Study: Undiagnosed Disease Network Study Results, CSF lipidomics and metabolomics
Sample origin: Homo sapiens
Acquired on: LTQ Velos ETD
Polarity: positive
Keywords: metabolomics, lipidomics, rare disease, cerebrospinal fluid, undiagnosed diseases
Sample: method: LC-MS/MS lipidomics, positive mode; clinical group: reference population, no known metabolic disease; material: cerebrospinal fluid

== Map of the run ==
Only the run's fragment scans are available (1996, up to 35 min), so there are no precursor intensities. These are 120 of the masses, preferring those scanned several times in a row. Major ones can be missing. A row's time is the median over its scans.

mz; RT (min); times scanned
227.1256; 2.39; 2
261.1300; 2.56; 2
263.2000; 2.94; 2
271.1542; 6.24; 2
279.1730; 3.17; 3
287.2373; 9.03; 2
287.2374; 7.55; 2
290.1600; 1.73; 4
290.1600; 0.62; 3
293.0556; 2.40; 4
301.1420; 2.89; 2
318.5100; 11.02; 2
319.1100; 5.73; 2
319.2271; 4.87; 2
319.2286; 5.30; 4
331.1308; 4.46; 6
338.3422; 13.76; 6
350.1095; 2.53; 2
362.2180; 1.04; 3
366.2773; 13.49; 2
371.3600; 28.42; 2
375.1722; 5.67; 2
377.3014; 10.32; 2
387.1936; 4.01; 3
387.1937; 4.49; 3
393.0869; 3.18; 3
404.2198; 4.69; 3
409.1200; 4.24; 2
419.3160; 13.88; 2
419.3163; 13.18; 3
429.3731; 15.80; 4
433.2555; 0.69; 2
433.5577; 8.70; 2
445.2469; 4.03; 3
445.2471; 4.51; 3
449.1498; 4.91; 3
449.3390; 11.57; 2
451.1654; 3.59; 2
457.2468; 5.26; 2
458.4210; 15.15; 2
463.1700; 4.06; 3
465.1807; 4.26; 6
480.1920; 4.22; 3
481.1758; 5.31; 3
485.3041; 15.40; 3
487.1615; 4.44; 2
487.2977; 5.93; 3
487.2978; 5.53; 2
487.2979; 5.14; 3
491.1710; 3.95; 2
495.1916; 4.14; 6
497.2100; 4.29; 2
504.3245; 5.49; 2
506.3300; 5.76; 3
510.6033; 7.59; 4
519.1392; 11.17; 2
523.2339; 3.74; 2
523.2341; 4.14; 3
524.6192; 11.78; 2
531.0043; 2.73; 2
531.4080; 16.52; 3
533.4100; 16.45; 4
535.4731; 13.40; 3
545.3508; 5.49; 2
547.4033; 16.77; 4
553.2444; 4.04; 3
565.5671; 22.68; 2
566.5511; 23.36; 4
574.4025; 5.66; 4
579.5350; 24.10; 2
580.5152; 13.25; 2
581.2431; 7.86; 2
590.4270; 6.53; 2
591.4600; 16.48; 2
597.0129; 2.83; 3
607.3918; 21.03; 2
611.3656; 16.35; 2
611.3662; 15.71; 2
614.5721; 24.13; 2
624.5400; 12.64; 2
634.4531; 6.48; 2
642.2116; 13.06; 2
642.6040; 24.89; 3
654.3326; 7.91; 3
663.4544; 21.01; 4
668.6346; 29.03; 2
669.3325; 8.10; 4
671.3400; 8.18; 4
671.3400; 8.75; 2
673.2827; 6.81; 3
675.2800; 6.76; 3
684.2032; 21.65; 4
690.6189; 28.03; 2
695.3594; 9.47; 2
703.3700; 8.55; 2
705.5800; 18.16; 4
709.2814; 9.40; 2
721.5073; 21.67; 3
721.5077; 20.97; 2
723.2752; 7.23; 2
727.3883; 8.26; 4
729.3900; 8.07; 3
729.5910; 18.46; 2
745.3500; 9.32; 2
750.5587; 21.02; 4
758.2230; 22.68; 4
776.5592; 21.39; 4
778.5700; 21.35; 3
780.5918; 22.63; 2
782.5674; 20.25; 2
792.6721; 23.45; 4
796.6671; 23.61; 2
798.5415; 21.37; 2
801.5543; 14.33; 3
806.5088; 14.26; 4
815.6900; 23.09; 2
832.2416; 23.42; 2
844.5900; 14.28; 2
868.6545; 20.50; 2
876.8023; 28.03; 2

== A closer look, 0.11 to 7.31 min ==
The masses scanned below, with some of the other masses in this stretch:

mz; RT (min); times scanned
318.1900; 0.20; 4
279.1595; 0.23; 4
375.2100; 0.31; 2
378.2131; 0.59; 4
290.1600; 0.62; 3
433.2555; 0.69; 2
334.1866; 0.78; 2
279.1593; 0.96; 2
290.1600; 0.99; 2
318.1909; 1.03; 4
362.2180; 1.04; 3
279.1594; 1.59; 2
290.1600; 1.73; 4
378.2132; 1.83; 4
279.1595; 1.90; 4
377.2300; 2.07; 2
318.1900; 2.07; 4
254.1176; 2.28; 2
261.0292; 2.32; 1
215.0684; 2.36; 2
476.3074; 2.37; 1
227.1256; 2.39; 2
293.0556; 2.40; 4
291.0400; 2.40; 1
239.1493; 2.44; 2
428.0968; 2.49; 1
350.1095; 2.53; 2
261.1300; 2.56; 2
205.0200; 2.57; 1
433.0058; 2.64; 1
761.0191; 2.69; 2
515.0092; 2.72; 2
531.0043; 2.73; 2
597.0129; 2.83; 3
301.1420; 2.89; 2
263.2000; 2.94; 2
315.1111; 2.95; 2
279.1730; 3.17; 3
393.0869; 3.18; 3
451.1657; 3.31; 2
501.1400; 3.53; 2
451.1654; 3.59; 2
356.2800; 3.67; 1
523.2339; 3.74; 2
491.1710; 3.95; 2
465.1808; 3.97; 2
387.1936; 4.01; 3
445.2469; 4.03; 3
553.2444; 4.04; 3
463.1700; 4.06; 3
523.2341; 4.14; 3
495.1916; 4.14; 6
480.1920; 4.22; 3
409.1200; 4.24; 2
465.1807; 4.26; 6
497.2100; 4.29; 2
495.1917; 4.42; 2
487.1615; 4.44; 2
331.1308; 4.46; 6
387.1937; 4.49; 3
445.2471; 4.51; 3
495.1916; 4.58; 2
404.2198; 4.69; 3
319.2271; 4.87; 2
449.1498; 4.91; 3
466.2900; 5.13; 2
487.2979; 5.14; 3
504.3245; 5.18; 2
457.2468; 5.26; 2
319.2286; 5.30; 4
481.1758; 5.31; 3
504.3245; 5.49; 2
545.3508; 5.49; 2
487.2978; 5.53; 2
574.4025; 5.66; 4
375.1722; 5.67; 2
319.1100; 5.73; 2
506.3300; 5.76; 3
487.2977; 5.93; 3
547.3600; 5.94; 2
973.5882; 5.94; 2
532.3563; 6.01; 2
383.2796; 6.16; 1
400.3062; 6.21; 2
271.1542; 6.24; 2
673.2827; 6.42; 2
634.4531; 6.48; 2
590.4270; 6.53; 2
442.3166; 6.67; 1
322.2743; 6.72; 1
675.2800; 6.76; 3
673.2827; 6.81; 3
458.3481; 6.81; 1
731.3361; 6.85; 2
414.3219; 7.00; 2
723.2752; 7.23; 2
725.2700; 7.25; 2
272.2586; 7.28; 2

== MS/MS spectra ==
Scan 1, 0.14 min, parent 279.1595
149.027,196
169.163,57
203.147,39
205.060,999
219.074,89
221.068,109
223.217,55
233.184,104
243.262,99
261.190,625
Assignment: Composition C16H23O4+; not identified further. This scan alone may not settle the call. Much of the strong signal is not assigned to this ion.

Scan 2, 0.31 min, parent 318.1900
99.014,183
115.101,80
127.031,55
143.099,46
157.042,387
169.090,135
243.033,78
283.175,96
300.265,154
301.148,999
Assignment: Composition C15H28NO6+; not identified further. This scan alone may not settle the call. Much of the strong signal is not assigned to this ion.

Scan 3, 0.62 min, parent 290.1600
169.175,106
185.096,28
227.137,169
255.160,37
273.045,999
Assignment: Composition C13H24NO6+; not identified further. This scan alone may not settle the call. Much of the strong signal is not assigned to this ion.

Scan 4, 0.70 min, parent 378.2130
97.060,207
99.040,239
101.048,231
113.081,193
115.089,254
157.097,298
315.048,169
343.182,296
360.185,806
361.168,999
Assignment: Ion formula probably C17H32NO8+. This scan alone may not settle the call. Much of the strong signal is not assigned to this ion.

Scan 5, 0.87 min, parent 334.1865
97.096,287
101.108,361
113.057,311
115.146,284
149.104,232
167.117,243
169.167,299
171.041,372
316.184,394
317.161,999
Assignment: Mass differences fit NH3 to 317.161. Low-mass fragments fit 101.108 C5H13N2+. Formula: undetermined. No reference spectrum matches.

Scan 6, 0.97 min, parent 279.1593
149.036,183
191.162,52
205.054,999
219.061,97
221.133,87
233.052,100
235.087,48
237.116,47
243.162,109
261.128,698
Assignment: Composition C16H23O4+; not identified further. This scan alone may not settle the call. Much of the strong signal is not assigned to this ion.

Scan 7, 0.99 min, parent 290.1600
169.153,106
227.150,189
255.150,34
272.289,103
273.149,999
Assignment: Composition C13H24NO6+; not identified further. This scan alone may not settle the call. Much of the strong signal is not assigned to this ion.

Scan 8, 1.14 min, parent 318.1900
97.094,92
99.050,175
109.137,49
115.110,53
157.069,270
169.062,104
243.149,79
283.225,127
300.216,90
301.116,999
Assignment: Composition C15H28NO6+; not identified further. This scan alone may not settle the call. Much of the strong signal is not assigned to this ion.

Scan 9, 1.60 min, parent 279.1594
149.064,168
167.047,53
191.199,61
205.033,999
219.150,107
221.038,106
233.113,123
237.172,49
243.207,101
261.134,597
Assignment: Composition C16H23O4+; not identified further. This scan alone may not settle the call. Much of the strong signal is not assigned to this ion.

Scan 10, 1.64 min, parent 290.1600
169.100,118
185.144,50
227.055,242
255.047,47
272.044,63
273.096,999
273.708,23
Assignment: Composition C13H24NO6+; not identified further. This scan alone may not settle the call. Much of the strong signal is not assigned to this ion.

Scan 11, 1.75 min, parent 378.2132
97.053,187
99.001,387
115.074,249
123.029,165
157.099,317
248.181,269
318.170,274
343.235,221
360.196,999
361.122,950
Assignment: Ion formula probably C18H28N5O4+. This scan alone may not settle the call. Much of the strong signal is not assigned to this ion.

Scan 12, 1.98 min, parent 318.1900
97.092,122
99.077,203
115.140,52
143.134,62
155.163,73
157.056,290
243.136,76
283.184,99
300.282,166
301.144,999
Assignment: Composition C15H28NO6+; not identified further. This scan alone may not settle the call. Much of the strong signal is not assigned to this ion.

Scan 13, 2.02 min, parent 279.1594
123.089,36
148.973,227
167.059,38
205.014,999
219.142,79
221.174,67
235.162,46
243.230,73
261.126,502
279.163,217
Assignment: Composition C16H23O4+; not identified further. This scan alone may not settle the call. Much of the strong signal is not assigned to this ion.

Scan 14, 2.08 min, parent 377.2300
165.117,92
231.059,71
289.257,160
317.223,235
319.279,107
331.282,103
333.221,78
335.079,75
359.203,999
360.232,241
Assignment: Ion formula probably C20H34NaO5+. This scan alone may not settle the call.

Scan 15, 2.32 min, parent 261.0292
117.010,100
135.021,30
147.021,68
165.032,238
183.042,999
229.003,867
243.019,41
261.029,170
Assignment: Reads as metal adduct ion.

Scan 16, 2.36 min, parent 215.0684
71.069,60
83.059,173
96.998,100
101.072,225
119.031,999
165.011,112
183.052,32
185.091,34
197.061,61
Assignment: Ion formula probably C11H12NaO3+. This scan alone may not settle the call. Much of the strong signal is not assigned to this ion.

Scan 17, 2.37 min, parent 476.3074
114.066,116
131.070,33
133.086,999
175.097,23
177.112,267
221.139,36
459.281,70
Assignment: [M+NH4]+ of C20H42O11, probably decaethylene glycol, OCCOCCOCCOCCOCCOCCOCCOCCOCCOCCO. Class: Organooxygen compounds.
Fragment ions:
- 133.086 = C6H13O3+ from *CCOCCOCCO
- 177.112 = C8H17O4+ from *CCOCCOCCOCCO
- 459.281 = C20H43O11+ (NH3 lost)
Candidates for C20H42O11 [M+NH4]+, with the chance of each:
- decaethylene glycol, OCCOCCOCCOCCOCCOCCOCCOCCOCCOCCO: 86%
- other: 14%

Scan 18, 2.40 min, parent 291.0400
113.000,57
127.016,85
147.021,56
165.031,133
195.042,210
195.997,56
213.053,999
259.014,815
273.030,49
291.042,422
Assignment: Reads as metal adduct ion.

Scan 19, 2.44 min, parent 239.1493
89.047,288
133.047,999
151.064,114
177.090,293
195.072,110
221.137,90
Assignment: Composition C10H23O6+; not identified further. This scan alone may not settle the call. Much of the strong signal is not assigned to this ion.

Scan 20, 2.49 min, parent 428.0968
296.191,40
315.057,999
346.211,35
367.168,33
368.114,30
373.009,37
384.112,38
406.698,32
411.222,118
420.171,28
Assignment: Ion formula probably C21H23BrN3O2+. This scan alone may not settle the call.
Fragment ions:
- 315.057 = C12H18BrN3O2+•

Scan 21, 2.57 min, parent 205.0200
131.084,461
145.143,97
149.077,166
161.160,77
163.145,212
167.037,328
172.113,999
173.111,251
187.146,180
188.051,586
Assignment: Formula: undetermined. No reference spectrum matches.

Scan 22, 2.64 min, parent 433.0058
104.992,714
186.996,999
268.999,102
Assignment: Probably not a sample metabolite as such: salt cluster ion, C10H15O10Na6+.

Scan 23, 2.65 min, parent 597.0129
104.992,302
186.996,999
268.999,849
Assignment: Probably not a sample metabolite as such: salt cluster ion, C14H21O14Na8+.

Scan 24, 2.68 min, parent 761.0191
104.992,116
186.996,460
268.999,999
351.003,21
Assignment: Probably not a sample metabolite as such: salt cluster ion, C18H27O18Na10+.

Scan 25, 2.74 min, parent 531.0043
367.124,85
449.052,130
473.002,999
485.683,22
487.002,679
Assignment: Reads as inorganic or metal-containing ion. This scan alone may not settle the call.

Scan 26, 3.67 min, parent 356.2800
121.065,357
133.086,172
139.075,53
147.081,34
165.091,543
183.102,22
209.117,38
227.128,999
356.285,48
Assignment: Composition C20H38NO4+; not identified further. Class: Benzene and substituted derivatives.
Fragment ions:
- 121.065 = C8H9O+
- 139.075 = C8H11O2+
- 165.091 = C10H13O2+
- 227.128 = C12H19O4+

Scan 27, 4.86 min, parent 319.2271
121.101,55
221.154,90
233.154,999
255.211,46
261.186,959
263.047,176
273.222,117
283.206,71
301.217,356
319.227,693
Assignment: Composition C20H31O3+; not identified further.
Fragment ions:
- 121.101 = C9H13+
- 221.154 = C14H21O2+ (C6H10O lost)
- 233.154 = C15H21O2+ (C5H10O lost)
- 255.211 = C19H27+ (CH2O2 + H2O lost)
- 261.186 = C17H25O2+ (C3H6O lost)
- 273.222 = C19H29O+ (CH2O2 lost)
- 283.206 = C20H27O+ (2 H2O lost)
- 301.217 = C20H29O2+ (H2O lost)
- 319.227 = precursor

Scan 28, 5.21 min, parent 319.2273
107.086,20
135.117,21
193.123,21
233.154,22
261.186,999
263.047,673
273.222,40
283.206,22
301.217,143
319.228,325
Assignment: Composition C20H31O3+; not identified further.
Fragment ions:
- 261.186 = C17H25O2+ (C3H6O lost)
- 273.222 = C19H29O+ (CH2O2 lost)
- 301.217 = C20H29O2+ (H2O lost)
- 319.228 = precursor

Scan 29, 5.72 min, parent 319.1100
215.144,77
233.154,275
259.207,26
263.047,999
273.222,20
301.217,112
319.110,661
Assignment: Mass differences fit C4H8 to 263.047. Ranked ion formulas (unconfirmed): C17H20O4P+ 0.62. If right, neutral C17H19O4P, [M+H]+. Under C17H20O4P+: fragment formulas: 263.047 C13H12O4P+, 215.144 C15H19O+. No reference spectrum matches.

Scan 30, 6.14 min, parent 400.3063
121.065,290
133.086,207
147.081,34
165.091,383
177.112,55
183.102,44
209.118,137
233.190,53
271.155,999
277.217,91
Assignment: Composition C22H42NO5+; not identified further.
Fragment ions:
- 121.065 = C8H9O+
- 165.091 = C10H13O2+
- 183.102 = C10H15O3+
- 209.118 = C12H17O3+
- 271.155 = C14H23O5+

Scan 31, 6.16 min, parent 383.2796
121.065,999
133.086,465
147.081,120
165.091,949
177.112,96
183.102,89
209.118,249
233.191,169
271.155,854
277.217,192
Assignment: [M+H]+ of C22H38O5, probably Triton X-45(n=4), CC(C)(C)CC(C)(C)c1ccc(OCCOCCOCCOCCO)cc1. Class: Benzene and substituted derivatives.
Fragment ions:
- 121.065 = C8H9O+
- 147.081 = C10H11O+
- 165.091 = C10H13O2+
- 183.102 = C10H15O3+
- 209.118 = C12H17O3+
- 233.191 = C16H25O+ from *CCOc1ccc(C(C)(C)CC(C)(C)C)cc1
- 271.155 = C14H23O5+ from *c1ccc(OCCOCCOCCOCCO)cc1
- 277.217 = C18H29O2+ from *CCOCCOc1ccc(C(C)(C)CC(C)(C)C)cc1
Candidates for C22H38O5 [M+H]+, with the chance of each:
- Triton X-45(n=4), CC(C)(C)CC(C)(C)c1ccc(OCCOCCOCCOCCO)cc1: 75%
- other: 25%

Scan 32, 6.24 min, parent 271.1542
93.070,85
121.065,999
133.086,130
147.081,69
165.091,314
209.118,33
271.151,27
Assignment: Composition C14H23O5+; not identified further.
Fragment ions:
- 93.070 = C7H9+
- 121.065 = C8H9O+
- 133.086 = C6H13O3+
- 147.081 = C10H11O+
- 165.091 = C10H13O2+

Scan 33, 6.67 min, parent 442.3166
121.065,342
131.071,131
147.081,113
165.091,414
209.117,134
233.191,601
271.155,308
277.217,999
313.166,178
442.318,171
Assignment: C24H44NO6+; most likely C24H40O6 as [M+NH4]+. No structure assigned.
Fragment ions:
- 121.065 = C8H9O+
- 131.071 = C6H11O3+
- 147.081 = C10H11O+
- 165.091 = C10H13O2+
- 209.117 = C12H17O3+
- 233.191 = C16H25O+
- 271.155 = C14H23O5+
- 277.217 = C18H29O2+
- 313.166 = C16H25O6+
- 442.318 = precursor

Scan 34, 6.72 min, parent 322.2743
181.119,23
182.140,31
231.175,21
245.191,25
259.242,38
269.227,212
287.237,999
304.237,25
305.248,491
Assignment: C20H36NO2+; most likely C20H32O2 as [M+NH4]+. No structure assigned.
Fragment ions:
- 269.227 = C20H29+ (2 H2O + NH3 lost)
- 287.237 = C20H31O+ (H2O + NH3 lost)
- 305.248 = C20H33O2+ (NH3 lost)

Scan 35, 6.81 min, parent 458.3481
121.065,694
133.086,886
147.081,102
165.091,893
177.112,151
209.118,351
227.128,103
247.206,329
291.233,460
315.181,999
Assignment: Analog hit: MG 18:3 | [M+NH4]+ | delta +88.0524 | +C4H8O2. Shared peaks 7, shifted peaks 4. Formula C25H44O6, [M+NH4]+. The scaffold is a hypothesis.
Fragment ions:
- 121.065 = C8H9O+
- 147.081 = C10H11O+
- 165.091 = C10H13O2+
- 209.118 = C12H17O3+
- 227.128 = C12H19O4+
- 247.206 = C17H27O+
- 315.181 = C16H27O6+

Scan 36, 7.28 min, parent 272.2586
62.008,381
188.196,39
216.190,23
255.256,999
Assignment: Composition C16H34NO2+; not identified further.

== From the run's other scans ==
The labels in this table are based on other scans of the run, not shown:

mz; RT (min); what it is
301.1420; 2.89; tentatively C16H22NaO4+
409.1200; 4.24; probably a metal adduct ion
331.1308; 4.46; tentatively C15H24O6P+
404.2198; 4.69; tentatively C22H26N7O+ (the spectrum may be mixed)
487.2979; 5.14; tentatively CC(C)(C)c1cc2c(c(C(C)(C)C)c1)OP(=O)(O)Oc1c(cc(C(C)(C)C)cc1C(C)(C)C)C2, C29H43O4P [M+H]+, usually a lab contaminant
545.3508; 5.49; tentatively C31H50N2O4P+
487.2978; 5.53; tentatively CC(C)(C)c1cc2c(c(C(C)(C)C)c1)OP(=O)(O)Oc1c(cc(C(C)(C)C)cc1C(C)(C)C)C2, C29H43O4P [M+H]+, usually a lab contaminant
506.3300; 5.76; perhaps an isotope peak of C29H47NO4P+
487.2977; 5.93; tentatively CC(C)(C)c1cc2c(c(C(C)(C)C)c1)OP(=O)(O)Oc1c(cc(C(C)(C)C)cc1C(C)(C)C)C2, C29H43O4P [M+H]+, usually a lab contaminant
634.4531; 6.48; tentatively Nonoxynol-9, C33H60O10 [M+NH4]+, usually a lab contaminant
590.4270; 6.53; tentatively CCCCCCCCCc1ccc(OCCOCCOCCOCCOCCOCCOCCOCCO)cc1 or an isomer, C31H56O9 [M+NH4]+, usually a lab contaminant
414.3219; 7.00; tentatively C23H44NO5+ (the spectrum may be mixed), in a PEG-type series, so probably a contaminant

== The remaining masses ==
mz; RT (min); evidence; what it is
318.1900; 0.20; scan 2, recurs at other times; probably C15H28NO6+ (the spectrum may be mixed) (perhaps background, or a peak's tail)
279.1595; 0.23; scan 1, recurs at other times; probably C16H23O4+ (the spectrum may be mixed) (perhaps background, or a peak's tail)
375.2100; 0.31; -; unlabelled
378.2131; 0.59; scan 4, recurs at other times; tentatively C17H32NO8+ (the spectrum may be mixed) (perhaps background, or a peak's tail)
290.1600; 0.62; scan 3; probably C13H24NO6+ (the spectrum may be mixed)
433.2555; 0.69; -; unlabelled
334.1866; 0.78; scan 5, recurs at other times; unlabelled (perhaps background, or a peak's tail)
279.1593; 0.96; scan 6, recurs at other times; probably C16H23O4+ (the spectrum may be mixed) (perhaps background, or a peak's tail)
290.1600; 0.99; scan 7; probably C13H24NO6+ (the spectrum may be mixed)
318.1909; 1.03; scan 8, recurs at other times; probably C15H28NO6+ (the spectrum may be mixed) (perhaps background, or a peak's tail)
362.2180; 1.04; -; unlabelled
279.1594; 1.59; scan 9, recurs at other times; probably C16H23O4+ (the spectrum may be mixed) (perhaps background, or a peak's tail)
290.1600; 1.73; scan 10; probably C13H24NO6+ (the spectrum may be mixed)
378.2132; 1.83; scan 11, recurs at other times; tentatively C18H28N5O4+ (the spectrum may be mixed) (perhaps background, or a peak's tail)
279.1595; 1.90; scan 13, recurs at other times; probably C16H23O4+ (the spectrum may be mixed) (perhaps background, or a peak's tail)
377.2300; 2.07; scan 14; tentatively C20H34NaO5+
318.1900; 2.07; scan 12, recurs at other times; probably C15H28NO6+ (the spectrum may be mixed) (perhaps background, or a peak's tail)
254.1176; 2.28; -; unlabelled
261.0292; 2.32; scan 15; probably a metal adduct ion
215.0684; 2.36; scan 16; tentatively C11H12NaO3+ (the spectrum may be mixed)
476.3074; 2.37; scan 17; likely decaethylene glycol, C20H42O11 [M+NH4]+, usually a lab contaminant
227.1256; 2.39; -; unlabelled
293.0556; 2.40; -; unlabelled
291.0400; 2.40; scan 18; probably a metal adduct ion
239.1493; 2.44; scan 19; probably C10H23O6+ (the spectrum may be mixed)
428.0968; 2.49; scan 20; tentatively C21H23BrN3O2+
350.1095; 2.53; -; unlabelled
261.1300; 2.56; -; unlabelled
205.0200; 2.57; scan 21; unlabelled
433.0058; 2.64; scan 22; probably a salt cluster ion
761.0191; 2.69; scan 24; probably a salt cluster ion
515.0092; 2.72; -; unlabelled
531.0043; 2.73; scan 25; probably an inorganic or metal-containing ion
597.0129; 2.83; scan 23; probably a salt cluster ion
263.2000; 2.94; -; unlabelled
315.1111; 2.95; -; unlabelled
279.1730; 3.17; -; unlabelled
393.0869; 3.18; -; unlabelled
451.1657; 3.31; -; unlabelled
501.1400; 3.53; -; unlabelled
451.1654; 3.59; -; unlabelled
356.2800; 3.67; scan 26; C20H38NO4+
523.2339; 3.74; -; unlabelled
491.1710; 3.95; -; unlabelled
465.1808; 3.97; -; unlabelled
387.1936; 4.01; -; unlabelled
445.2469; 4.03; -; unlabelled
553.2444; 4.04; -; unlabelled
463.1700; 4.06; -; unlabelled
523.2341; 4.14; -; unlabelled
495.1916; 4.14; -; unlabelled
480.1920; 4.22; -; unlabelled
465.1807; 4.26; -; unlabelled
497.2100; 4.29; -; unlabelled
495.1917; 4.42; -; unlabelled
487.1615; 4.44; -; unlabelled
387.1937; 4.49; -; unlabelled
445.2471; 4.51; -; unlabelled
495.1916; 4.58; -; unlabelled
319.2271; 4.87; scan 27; C20H31O3+
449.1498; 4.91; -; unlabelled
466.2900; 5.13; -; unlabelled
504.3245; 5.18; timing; probably [M+NH4]+ of the molecule that gives 487.2979 (C29H43O4P), usually a lab contaminant
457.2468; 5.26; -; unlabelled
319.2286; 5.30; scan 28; C20H31O3+
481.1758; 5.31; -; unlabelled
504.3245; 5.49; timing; probably [M+NH4]+ of the molecule that gives 487.2978 (C29H43O4P), usually a lab contaminant
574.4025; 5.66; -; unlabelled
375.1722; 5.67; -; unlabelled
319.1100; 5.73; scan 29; unlabelled
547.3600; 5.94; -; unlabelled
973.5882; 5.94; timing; probably [2M+H]+ of the molecule that gives 487.2977 (C29H43O4P), usually a lab contaminant
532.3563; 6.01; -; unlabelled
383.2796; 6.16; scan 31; likely Triton X-45(n=4), C22H38O5 [M+H]+, usually a lab contaminant
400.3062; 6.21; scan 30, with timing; probably [M+NH4]+ of the molecule that gives 383.2796 (likely Triton X-45(n=4)), usually a lab contaminant
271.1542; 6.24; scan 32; C14H23O5+
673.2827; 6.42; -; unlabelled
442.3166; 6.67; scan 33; probably C24H40O6 [M+NH4]+
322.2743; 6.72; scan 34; probably C20H32O2 [M+NH4]+
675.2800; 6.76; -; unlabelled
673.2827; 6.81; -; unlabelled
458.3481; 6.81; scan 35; probably C25H44O6 [M+NH4]+, in a PEG-type series, so probably a contaminant
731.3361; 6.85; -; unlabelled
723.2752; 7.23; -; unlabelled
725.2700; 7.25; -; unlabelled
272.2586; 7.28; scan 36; C16H34NO2+

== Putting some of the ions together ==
- At 5.14 min, 2 masses probably come from one molecule, tentatively CC(C)(C)c1cc2c(c(C(C)(C)C)c1)OP(=O)(O)Oc1c(cc(C(C)(C)C)cc1C(C)(C)C)C2 (C29H43O4P), usually a lab contaminant: 487.2979 [M+H]+ and 504.3245 [M+NH4]+.
- At 5.53 min, 2 masses probably come from one molecule, tentatively CC(C)(C)c1cc2c(c(C(C)(C)C)c1)OP(=O)(O)Oc1c(cc(C(C)(C)C)cc1C(C)(C)C)C2 (C29H43O4P), usually a lab contaminant: 487.2978 [M+H]+ and 504.3245 [M+NH4]+.
- At 5.93 min, 2 masses probably come from one molecule, tentatively CC(C)(C)c1cc2c(c(C(C)(C)C)c1)OP(=O)(O)Oc1c(cc(C(C)(C)C)cc1C(C)(C)C)C2 (C29H43O4P), usually a lab contaminant: 487.2977 [M+H]+ and 973.5882 [2M+H]+.
- At 6.16 min, 2 masses probably come from one molecule, likely Triton X-45(n=4) (C22H38O5), usually a lab contaminant: 383.2796 [M+H]+ and 400.3062 [M+NH4]+.